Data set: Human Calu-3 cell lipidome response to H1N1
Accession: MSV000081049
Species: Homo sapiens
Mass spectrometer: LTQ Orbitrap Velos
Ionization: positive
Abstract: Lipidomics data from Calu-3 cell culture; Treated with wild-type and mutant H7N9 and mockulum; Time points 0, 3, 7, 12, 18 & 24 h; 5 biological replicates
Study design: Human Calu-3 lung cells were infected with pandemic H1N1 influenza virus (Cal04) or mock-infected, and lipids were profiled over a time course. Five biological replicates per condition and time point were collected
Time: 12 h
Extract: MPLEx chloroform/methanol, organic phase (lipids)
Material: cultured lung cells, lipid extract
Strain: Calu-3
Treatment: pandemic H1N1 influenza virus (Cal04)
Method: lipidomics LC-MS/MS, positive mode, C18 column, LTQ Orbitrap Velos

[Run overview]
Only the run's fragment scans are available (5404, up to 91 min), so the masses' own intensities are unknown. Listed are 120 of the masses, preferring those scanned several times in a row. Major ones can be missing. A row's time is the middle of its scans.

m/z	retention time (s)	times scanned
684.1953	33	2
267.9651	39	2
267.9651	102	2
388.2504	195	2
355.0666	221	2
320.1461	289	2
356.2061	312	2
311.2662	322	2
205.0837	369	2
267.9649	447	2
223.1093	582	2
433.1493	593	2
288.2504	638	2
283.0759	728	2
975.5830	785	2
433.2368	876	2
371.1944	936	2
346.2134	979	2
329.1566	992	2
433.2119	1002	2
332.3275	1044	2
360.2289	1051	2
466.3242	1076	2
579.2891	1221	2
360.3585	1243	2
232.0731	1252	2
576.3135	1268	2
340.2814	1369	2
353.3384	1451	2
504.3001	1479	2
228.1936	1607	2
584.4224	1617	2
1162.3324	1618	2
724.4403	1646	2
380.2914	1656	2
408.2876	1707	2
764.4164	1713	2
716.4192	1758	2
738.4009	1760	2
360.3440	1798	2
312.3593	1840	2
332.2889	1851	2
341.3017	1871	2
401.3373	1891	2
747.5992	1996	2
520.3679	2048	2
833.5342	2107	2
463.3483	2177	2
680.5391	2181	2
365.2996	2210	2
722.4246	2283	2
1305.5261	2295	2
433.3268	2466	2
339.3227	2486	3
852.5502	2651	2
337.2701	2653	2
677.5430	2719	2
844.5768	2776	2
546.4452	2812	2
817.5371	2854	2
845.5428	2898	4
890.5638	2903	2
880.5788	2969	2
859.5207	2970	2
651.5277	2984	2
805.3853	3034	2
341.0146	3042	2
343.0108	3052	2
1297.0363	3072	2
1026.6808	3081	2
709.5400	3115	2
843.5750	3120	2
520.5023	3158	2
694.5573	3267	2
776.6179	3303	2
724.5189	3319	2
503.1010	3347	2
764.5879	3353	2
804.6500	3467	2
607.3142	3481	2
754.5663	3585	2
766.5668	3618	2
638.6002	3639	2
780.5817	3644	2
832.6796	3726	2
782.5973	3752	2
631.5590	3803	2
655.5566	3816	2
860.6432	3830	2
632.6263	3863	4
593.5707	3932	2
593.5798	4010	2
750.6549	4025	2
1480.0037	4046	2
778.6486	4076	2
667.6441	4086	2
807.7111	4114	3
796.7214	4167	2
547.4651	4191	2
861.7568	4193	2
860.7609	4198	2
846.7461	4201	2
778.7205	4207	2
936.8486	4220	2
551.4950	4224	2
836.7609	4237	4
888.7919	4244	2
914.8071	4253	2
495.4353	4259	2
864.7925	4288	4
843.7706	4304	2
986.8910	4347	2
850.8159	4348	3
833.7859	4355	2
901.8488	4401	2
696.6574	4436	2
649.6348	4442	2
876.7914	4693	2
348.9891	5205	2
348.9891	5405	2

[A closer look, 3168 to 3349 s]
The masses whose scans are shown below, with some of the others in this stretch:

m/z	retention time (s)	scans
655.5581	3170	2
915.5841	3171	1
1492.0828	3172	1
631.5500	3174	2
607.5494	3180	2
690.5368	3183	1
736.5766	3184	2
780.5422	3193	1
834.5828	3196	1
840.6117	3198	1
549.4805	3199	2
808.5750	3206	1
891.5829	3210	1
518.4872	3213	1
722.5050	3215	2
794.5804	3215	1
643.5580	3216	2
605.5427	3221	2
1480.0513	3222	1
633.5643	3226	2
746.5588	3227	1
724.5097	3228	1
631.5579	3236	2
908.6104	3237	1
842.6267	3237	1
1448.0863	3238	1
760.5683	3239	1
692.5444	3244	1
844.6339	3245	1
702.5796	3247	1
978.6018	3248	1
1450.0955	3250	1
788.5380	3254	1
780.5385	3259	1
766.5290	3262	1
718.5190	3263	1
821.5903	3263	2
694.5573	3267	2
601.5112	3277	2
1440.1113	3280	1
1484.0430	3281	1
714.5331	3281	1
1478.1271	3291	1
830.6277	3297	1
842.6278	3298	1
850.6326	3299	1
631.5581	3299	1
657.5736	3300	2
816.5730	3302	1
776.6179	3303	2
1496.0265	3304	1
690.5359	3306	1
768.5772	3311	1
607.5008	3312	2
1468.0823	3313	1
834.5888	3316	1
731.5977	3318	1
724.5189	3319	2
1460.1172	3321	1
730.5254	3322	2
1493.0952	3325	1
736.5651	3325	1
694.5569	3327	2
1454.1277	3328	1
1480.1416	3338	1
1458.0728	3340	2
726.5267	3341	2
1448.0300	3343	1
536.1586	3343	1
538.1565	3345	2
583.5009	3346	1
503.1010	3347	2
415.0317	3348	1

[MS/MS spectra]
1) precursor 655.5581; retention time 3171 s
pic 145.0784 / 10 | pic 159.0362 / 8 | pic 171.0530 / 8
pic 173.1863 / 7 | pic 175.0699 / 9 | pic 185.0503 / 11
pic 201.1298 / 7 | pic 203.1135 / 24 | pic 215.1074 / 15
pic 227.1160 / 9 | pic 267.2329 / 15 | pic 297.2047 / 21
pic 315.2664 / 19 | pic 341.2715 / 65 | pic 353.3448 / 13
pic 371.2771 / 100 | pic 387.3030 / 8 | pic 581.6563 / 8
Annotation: Composition C43H75O4+; not identified further. A better scan would help confirm this.

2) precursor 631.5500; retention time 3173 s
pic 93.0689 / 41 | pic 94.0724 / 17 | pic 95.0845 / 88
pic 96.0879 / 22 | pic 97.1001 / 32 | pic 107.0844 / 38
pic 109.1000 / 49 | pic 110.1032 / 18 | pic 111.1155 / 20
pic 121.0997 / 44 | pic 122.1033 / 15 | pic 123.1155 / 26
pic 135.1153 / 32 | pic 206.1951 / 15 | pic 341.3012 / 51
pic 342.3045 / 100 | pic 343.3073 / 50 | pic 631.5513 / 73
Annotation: Small ions: 135.1153 C10H15+, 123.1155 C9H15+, 121.0997 C9H13+, 111.1155 C8H15+, 109.1000 C8H13+, 107.0844 C8H11+, 97.1001 C7H13+, 95.0845 C7H11+, 93.0689 C7H9+.

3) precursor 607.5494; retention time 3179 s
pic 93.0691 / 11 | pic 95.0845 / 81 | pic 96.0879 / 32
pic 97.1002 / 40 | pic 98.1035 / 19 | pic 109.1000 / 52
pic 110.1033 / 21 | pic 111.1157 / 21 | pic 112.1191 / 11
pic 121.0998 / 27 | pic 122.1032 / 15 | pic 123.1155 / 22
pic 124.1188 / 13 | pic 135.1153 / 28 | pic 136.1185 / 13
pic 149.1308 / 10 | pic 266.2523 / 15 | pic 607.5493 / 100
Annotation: Small ions: 149.1308 C11H17+, 135.1153 C10H15+, 123.1155 C9H15+, 121.0998 C9H13+, 111.1157 C8H15+, 109.1000 C8H13+, 97.1002 C7H13+, 95.0845 C7H11+, 93.0691 C7H9+.

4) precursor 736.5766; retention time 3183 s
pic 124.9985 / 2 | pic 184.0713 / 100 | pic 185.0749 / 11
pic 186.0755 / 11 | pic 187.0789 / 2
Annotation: Tentatively the lipid PC O-32:0;O (C40H82NO8P, [M+H]+). (p = 0.83).
Peaks:
  184.0713 = C5H15NO4P+

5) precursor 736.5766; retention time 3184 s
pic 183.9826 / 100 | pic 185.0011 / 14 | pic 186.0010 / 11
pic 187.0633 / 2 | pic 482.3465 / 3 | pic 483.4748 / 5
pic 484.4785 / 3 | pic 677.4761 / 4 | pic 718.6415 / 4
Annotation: Best ion formula, uncertain: C40H83NO8P+. A better scan would help confirm this. Much of the strong signal is not assigned to this ion.

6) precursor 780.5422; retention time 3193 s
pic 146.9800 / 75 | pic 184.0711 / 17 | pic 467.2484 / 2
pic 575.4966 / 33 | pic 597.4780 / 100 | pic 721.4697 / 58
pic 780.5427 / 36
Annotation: Likely formula C42H80NO8P ([M+Na]+, ion C42H80NNaO8P+). (p = 0.83). Class: Glycerophospholipids.
Peaks:
  146.9800 = C2H5NaO4P+
  575.4966 = C37H67O4+
  721.4697 = C39H71NaO8P+
  780.5427 = C42H80NNaO8P+ (precursor)

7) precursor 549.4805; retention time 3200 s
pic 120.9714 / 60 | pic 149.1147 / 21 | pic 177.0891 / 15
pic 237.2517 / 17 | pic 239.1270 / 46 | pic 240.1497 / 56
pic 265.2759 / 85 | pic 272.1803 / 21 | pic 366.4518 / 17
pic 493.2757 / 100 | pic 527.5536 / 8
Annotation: Composition C35H65O4+; not identified further. A better scan would help confirm this.

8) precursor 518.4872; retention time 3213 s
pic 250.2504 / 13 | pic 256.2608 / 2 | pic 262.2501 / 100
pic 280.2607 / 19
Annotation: Composition C34H64NO2+; not identified further. (p = 1.00).
Peaks:
  250.2504 = C17H32N+
  262.2501 = C18H32N+
  280.2607 = C18H34NO+

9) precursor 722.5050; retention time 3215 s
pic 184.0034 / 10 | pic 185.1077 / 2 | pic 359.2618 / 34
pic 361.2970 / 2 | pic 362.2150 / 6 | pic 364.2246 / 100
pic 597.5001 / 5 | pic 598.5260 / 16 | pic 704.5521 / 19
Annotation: Best ion formula, uncertain: C41H73NO7P+.

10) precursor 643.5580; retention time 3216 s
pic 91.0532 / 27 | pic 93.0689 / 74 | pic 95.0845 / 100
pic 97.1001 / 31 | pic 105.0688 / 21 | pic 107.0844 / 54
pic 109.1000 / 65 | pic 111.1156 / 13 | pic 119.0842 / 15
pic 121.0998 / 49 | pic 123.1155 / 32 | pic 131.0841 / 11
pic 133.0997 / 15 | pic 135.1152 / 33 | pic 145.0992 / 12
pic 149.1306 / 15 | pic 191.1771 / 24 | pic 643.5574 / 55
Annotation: Best ion formula, uncertain: C42H75O4+.
Peaks:
  91.0532 = C7H7+
  93.0689 = C7H9+
  95.0845 = C7H11+
  97.1001 = C7H13+
  105.0688 = C8H9+
  107.0844 = C8H11+
  109.1000 = C8H13+
  111.1156 = C8H15+
  119.0842 = C9H11+
  121.0998 = C9H13+
  123.1155 = C9H15+
  131.0841 = C10H11+
  133.0997 = C10H13+
  135.1152 = C10H15+
  145.0992 = C11H13+
  149.1306 = C11H17+
  191.1771 = C14H23+
  643.5574 = C42H75O4+ (precursor)

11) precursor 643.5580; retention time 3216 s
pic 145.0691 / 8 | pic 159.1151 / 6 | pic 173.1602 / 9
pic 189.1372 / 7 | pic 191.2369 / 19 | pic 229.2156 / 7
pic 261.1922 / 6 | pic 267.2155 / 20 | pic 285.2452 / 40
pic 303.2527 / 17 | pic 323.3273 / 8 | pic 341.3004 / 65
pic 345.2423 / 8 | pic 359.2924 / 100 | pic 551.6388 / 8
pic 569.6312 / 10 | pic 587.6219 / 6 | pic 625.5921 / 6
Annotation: Best ion formula, uncertain: C42H75O4+. A better scan would help confirm this.

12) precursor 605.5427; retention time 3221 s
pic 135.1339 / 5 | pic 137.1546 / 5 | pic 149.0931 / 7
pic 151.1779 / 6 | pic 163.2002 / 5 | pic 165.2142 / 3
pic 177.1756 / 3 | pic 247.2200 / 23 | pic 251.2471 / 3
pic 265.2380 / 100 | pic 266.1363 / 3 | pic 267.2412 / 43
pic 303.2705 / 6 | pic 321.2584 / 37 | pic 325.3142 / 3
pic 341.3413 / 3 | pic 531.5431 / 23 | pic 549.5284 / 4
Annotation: Composition C39H73O4+; not identified further. A better scan would help confirm this.

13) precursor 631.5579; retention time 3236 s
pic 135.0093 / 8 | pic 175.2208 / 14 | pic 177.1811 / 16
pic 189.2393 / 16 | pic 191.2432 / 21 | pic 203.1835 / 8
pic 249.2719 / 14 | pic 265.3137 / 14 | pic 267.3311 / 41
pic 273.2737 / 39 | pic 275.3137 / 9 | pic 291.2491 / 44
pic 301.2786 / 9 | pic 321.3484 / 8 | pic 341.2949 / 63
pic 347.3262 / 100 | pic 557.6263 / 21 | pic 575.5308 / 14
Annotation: Composition C41H75O4+; not identified further. A better scan would help confirm this.

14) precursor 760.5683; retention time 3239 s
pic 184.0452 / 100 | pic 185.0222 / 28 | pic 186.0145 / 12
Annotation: Best ion formula, uncertain: C42H81NO8P+. The selected precursor is its M+2 isotope peak.

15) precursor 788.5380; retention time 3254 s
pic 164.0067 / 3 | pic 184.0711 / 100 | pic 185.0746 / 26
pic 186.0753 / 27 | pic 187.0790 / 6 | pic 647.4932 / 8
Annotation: Lipid PS 36:2 (C42H78NO10P, [M+H]+); chains and positions are not fixed. (p = 0.90).
Peaks:
  184.0711 = C5H15NO4P+
  647.4932 = C36H72O7P+

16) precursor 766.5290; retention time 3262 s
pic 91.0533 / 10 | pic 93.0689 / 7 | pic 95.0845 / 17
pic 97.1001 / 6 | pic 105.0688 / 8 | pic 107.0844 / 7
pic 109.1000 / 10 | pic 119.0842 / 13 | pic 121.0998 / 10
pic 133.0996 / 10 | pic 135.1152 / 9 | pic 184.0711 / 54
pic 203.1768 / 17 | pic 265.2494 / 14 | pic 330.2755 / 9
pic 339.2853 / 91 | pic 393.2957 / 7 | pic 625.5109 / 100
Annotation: Composition C43H77NO8P+; not identified further. (p = 0.99). Class: Glycerophospholipids.
Peaks:
  91.0533 = C7H7+
  93.0689 = C7H9+
  95.0845 = C7H11+
  97.1001 = C7H13+
  105.0688 = C8H9+
  107.0844 = C8H11+
  109.1000 = C8H13+
  119.0842 = C9H11+
  121.0998 = C9H13+
  133.0996 = C10H13+
  135.1152 = C10H15+
  184.0711 = C5H15NO4P+
  203.1768 = C15H23+
  265.2494 = C18H33O+
  330.2755 = C22H36NO+
  339.2853 = C21H39O3+
  393.2957 = C24H41O4+

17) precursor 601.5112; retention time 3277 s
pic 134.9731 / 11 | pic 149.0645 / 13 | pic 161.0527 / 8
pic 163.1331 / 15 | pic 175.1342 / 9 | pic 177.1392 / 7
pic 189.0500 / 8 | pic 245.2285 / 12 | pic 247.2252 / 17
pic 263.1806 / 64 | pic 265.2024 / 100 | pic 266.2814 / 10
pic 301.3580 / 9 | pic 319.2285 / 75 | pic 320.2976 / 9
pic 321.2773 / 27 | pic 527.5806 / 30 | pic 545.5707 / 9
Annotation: Composition C39H69O4+; not identified further. A better scan would help confirm this.

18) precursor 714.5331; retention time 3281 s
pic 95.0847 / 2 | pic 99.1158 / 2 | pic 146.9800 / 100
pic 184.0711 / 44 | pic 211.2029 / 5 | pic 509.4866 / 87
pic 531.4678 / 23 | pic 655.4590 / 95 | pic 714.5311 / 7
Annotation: Probably PC O-30:0, C38H78NO7P, as [M+Na]+. (p = 0.88).
Peaks:
  146.9800 = C2H5NaO4P+
  211.2029 = C14H27O+
  509.4866 = C33H65O3+
  531.4678 = C33H64NaO3+
  655.4590 = C35H69NaO7P+
  714.5311 = C38H78NNaO7P+ (precursor)

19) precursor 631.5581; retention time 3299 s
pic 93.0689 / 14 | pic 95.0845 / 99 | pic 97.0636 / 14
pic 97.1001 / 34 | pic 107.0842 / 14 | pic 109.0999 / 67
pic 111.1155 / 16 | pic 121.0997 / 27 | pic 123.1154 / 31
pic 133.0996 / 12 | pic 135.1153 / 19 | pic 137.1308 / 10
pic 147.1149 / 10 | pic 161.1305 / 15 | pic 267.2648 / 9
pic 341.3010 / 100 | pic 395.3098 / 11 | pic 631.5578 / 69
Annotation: Likely formula C41H76O5 ([M+H-H2O]+, ion C41H75O4+). (p = 0.91). Class: Glycerolipids.
Peaks:
  93.0689 = C7H9+
  95.0845 = C7H11+
  97.0636 = C6H9O+
  97.1001 = C7H13+
  107.0842 = C8H11+
  109.0999 = C8H13+
  111.1155 = C8H15+
  121.0997 = C9H13+
  123.1154 = C9H15+
  133.0996 = C10H13+
  135.1153 = C10H15+
  137.1308 = C10H17+
  147.1149 = C11H15+
  161.1305 = C12H17+
  267.2648 = C18H35O+
  341.3010 = C21H41O3+
  631.5578 = C41H75O4+ (precursor)

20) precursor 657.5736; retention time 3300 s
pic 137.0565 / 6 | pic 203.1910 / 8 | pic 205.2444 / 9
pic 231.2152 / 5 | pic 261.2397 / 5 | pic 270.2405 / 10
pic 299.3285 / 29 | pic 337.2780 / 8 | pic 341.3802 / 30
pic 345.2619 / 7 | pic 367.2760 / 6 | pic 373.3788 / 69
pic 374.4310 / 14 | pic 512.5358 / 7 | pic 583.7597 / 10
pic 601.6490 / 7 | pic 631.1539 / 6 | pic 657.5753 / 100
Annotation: Composition C43H77O4+; not identified further. A better scan would help confirm this.

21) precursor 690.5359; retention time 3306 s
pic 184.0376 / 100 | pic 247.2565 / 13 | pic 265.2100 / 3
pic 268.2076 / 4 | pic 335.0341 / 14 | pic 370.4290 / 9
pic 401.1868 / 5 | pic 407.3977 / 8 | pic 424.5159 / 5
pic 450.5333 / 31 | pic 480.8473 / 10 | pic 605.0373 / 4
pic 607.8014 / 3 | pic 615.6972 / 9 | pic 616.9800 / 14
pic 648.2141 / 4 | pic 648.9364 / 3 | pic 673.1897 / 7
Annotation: Best ion formula, uncertain: C38H77NO7P+.

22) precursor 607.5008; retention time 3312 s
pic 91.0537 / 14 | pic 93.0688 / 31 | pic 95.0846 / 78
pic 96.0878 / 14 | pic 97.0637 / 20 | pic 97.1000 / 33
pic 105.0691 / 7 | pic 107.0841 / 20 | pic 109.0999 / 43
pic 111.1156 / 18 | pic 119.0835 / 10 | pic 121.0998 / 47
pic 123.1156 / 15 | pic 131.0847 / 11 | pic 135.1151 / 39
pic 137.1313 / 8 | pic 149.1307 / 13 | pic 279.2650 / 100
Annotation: Best ion formula, uncertain: C41H67O3+.
Peaks:
  91.0537 = C7H7+
  93.0688 = C7H9+
  95.0846 = C7H11+
  97.0637 = C6H9O+
  97.1000 = C7H13+
  105.0691 = C8H9+
  107.0841 = C8H11+
  109.0999 = C8H13+
  111.1156 = C8H15+
  119.0835 = C9H11+
  121.0998 = C9H13+
  123.1156 = C9H15+
  131.0847 = C10H11+
  135.1151 = C10H15+
  137.1313 = C10H17+
  149.1307 = C11H17+
  279.2650 = C19H35O+

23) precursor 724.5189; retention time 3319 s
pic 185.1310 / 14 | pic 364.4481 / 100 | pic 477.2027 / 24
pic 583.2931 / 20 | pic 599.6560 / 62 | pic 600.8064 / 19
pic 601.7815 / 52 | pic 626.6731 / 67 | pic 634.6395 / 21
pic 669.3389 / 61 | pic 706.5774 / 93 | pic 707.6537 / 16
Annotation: Composition C41H75NO7P+; not identified further. A better scan would help confirm this.

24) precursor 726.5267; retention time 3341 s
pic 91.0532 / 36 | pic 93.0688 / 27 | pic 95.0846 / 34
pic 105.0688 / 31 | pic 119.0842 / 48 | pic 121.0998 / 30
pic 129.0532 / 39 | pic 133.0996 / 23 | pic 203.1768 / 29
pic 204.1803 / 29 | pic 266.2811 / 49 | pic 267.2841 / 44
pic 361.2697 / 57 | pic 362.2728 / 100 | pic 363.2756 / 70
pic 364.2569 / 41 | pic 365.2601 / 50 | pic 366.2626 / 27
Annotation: Small ions: 133.0996 C10H13+, 129.0532 C6H9O3+, 121.0998 C9H13+, 119.0842 C9H11+, 105.0688 C8H9+, 95.0846 C7H11+, 93.0688 C7H9+, 91.0532 C7H7+.

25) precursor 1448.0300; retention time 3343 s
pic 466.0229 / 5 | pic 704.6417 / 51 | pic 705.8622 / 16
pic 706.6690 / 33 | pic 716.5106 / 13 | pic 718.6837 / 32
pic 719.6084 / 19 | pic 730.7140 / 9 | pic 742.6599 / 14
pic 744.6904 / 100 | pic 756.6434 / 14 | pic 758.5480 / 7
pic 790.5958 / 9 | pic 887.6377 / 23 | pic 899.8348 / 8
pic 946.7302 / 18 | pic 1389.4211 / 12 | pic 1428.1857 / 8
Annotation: Best ion formula, uncertain: C82H149N2O14P2+. Another ion of the same compound would help confirm this. Much of the strong signal is not assigned to this ion.

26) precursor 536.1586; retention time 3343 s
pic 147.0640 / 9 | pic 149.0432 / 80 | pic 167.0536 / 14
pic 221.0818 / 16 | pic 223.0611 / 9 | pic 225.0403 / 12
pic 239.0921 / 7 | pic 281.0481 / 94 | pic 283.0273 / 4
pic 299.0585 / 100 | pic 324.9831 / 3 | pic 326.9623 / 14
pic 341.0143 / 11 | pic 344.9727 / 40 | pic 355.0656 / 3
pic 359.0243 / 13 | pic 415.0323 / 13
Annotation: Small ions: 149.0432 C5H9O5+, 147.0640 C6H11O4+.

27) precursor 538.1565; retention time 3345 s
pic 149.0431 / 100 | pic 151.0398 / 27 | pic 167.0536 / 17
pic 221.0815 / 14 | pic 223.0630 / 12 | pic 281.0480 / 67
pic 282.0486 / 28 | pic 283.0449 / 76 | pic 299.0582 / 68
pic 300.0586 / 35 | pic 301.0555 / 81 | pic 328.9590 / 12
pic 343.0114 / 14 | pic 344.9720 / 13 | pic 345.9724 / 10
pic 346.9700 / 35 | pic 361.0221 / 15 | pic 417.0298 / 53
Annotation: Small ions: 149.0431 C5H9O5+.

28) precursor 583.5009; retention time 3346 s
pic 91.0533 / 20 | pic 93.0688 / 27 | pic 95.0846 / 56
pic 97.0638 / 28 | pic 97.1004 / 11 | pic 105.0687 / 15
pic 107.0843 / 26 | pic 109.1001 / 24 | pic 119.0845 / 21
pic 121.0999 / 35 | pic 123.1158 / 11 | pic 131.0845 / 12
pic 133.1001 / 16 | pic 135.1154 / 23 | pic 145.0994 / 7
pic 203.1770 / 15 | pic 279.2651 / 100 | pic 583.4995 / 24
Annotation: Best ion formula, uncertain: C39H67O3+. (p = 0.51).
Peaks:
  91.0533 = C7H7+
  93.0688 = C7H9+
  95.0846 = C7H11+
  97.0638 = C6H9O+
  97.1004 = C7H13+
  105.0687 = C8H9+
  107.0843 = C8H11+
  109.1001 = C8H13+
  119.0845 = C9H11+
  121.0999 = C9H13+
  123.1158 = C9H15+
  131.0845 = C10H11+
  133.1001 = C10H13+
  135.1154 = C10H15+
  145.0994 = C11H13+
  203.1770 = C15H23+
  279.2651 = C19H35O+
  583.4995 = C39H67O3+ (precursor)

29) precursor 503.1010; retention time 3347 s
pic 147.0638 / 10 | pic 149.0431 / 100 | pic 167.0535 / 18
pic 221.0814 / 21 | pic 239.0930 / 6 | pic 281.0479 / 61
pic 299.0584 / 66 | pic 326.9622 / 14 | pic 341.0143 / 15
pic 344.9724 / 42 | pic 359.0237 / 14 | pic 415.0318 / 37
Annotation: Small ions: 149.0431 C5H9O5+, 147.0638 C6H11O4+.

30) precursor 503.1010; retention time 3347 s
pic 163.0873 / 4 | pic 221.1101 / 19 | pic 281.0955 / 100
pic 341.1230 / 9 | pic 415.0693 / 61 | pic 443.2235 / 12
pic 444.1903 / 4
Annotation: Likely siloxane background ion. A better scan would help confirm this. (p = 0.93)

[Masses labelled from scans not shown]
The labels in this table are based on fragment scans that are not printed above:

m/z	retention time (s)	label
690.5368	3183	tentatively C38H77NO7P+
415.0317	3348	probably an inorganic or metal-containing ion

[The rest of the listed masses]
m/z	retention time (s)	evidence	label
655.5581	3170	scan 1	probably C43H75O4+
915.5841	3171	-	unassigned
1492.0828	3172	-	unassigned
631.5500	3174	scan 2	unassigned
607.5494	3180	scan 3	unassigned
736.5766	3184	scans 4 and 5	tentatively PC O-32:0;O, C40H82NO8P [M+H]+
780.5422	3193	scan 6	probably C42H80NO8P [M+Na]+
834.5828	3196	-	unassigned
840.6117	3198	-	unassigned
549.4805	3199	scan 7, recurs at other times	probably C35H65O4+ (perhaps background, or a peak's tail)
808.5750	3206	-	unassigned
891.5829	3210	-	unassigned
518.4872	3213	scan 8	C34H64NO2+
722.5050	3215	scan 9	tentatively C41H73NO7P+
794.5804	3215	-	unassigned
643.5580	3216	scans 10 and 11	tentatively C42H75O4+
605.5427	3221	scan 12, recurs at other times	probably C39H73O4+ (perhaps background, or a peak's tail)
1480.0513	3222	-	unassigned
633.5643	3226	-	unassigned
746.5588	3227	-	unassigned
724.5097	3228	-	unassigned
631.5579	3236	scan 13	probably C41H75O4+
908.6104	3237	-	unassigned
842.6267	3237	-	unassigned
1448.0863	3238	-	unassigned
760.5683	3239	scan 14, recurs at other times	perhaps an isotope peak of C42H81NO8P+ (perhaps background, or a peak's tail)
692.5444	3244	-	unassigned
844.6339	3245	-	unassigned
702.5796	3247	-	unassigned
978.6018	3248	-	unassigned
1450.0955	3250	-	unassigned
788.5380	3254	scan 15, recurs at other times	PS 36:2, C42H78NO10P [M+H]+ (perhaps background, or a peak's tail)
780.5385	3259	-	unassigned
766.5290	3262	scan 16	C43H77NO8P+
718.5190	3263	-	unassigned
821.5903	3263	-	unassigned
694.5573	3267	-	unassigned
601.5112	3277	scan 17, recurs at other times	probably C39H69O4+ (perhaps background, or a peak's tail)
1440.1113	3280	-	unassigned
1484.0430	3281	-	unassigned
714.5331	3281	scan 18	likely PC O-30:0, C38H78NO7P [M+Na]+
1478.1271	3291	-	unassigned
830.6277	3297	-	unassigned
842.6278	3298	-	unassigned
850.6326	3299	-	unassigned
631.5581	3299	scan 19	probably C41H76O5 [M+H-H2O]+
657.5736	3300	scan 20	probably C43H77O4+
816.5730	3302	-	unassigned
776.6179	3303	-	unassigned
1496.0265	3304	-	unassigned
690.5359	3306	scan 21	tentatively C38H77NO7P+
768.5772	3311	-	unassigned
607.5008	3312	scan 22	tentatively C41H67O3+
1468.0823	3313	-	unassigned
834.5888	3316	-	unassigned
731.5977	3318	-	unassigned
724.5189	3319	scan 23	probably C41H75NO7P+
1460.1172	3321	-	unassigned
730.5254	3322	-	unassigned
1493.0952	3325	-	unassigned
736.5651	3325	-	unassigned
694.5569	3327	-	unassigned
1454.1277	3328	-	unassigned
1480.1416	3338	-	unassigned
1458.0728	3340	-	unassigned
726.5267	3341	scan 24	unassigned
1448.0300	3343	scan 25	tentatively C82H149N2O14P2+ (the spectrum may be mixed)
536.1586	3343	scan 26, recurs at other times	unassigned (perhaps background, or a peak's tail)
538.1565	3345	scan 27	unassigned
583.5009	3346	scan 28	tentatively C39H67O3+
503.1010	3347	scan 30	probably a siloxane background ion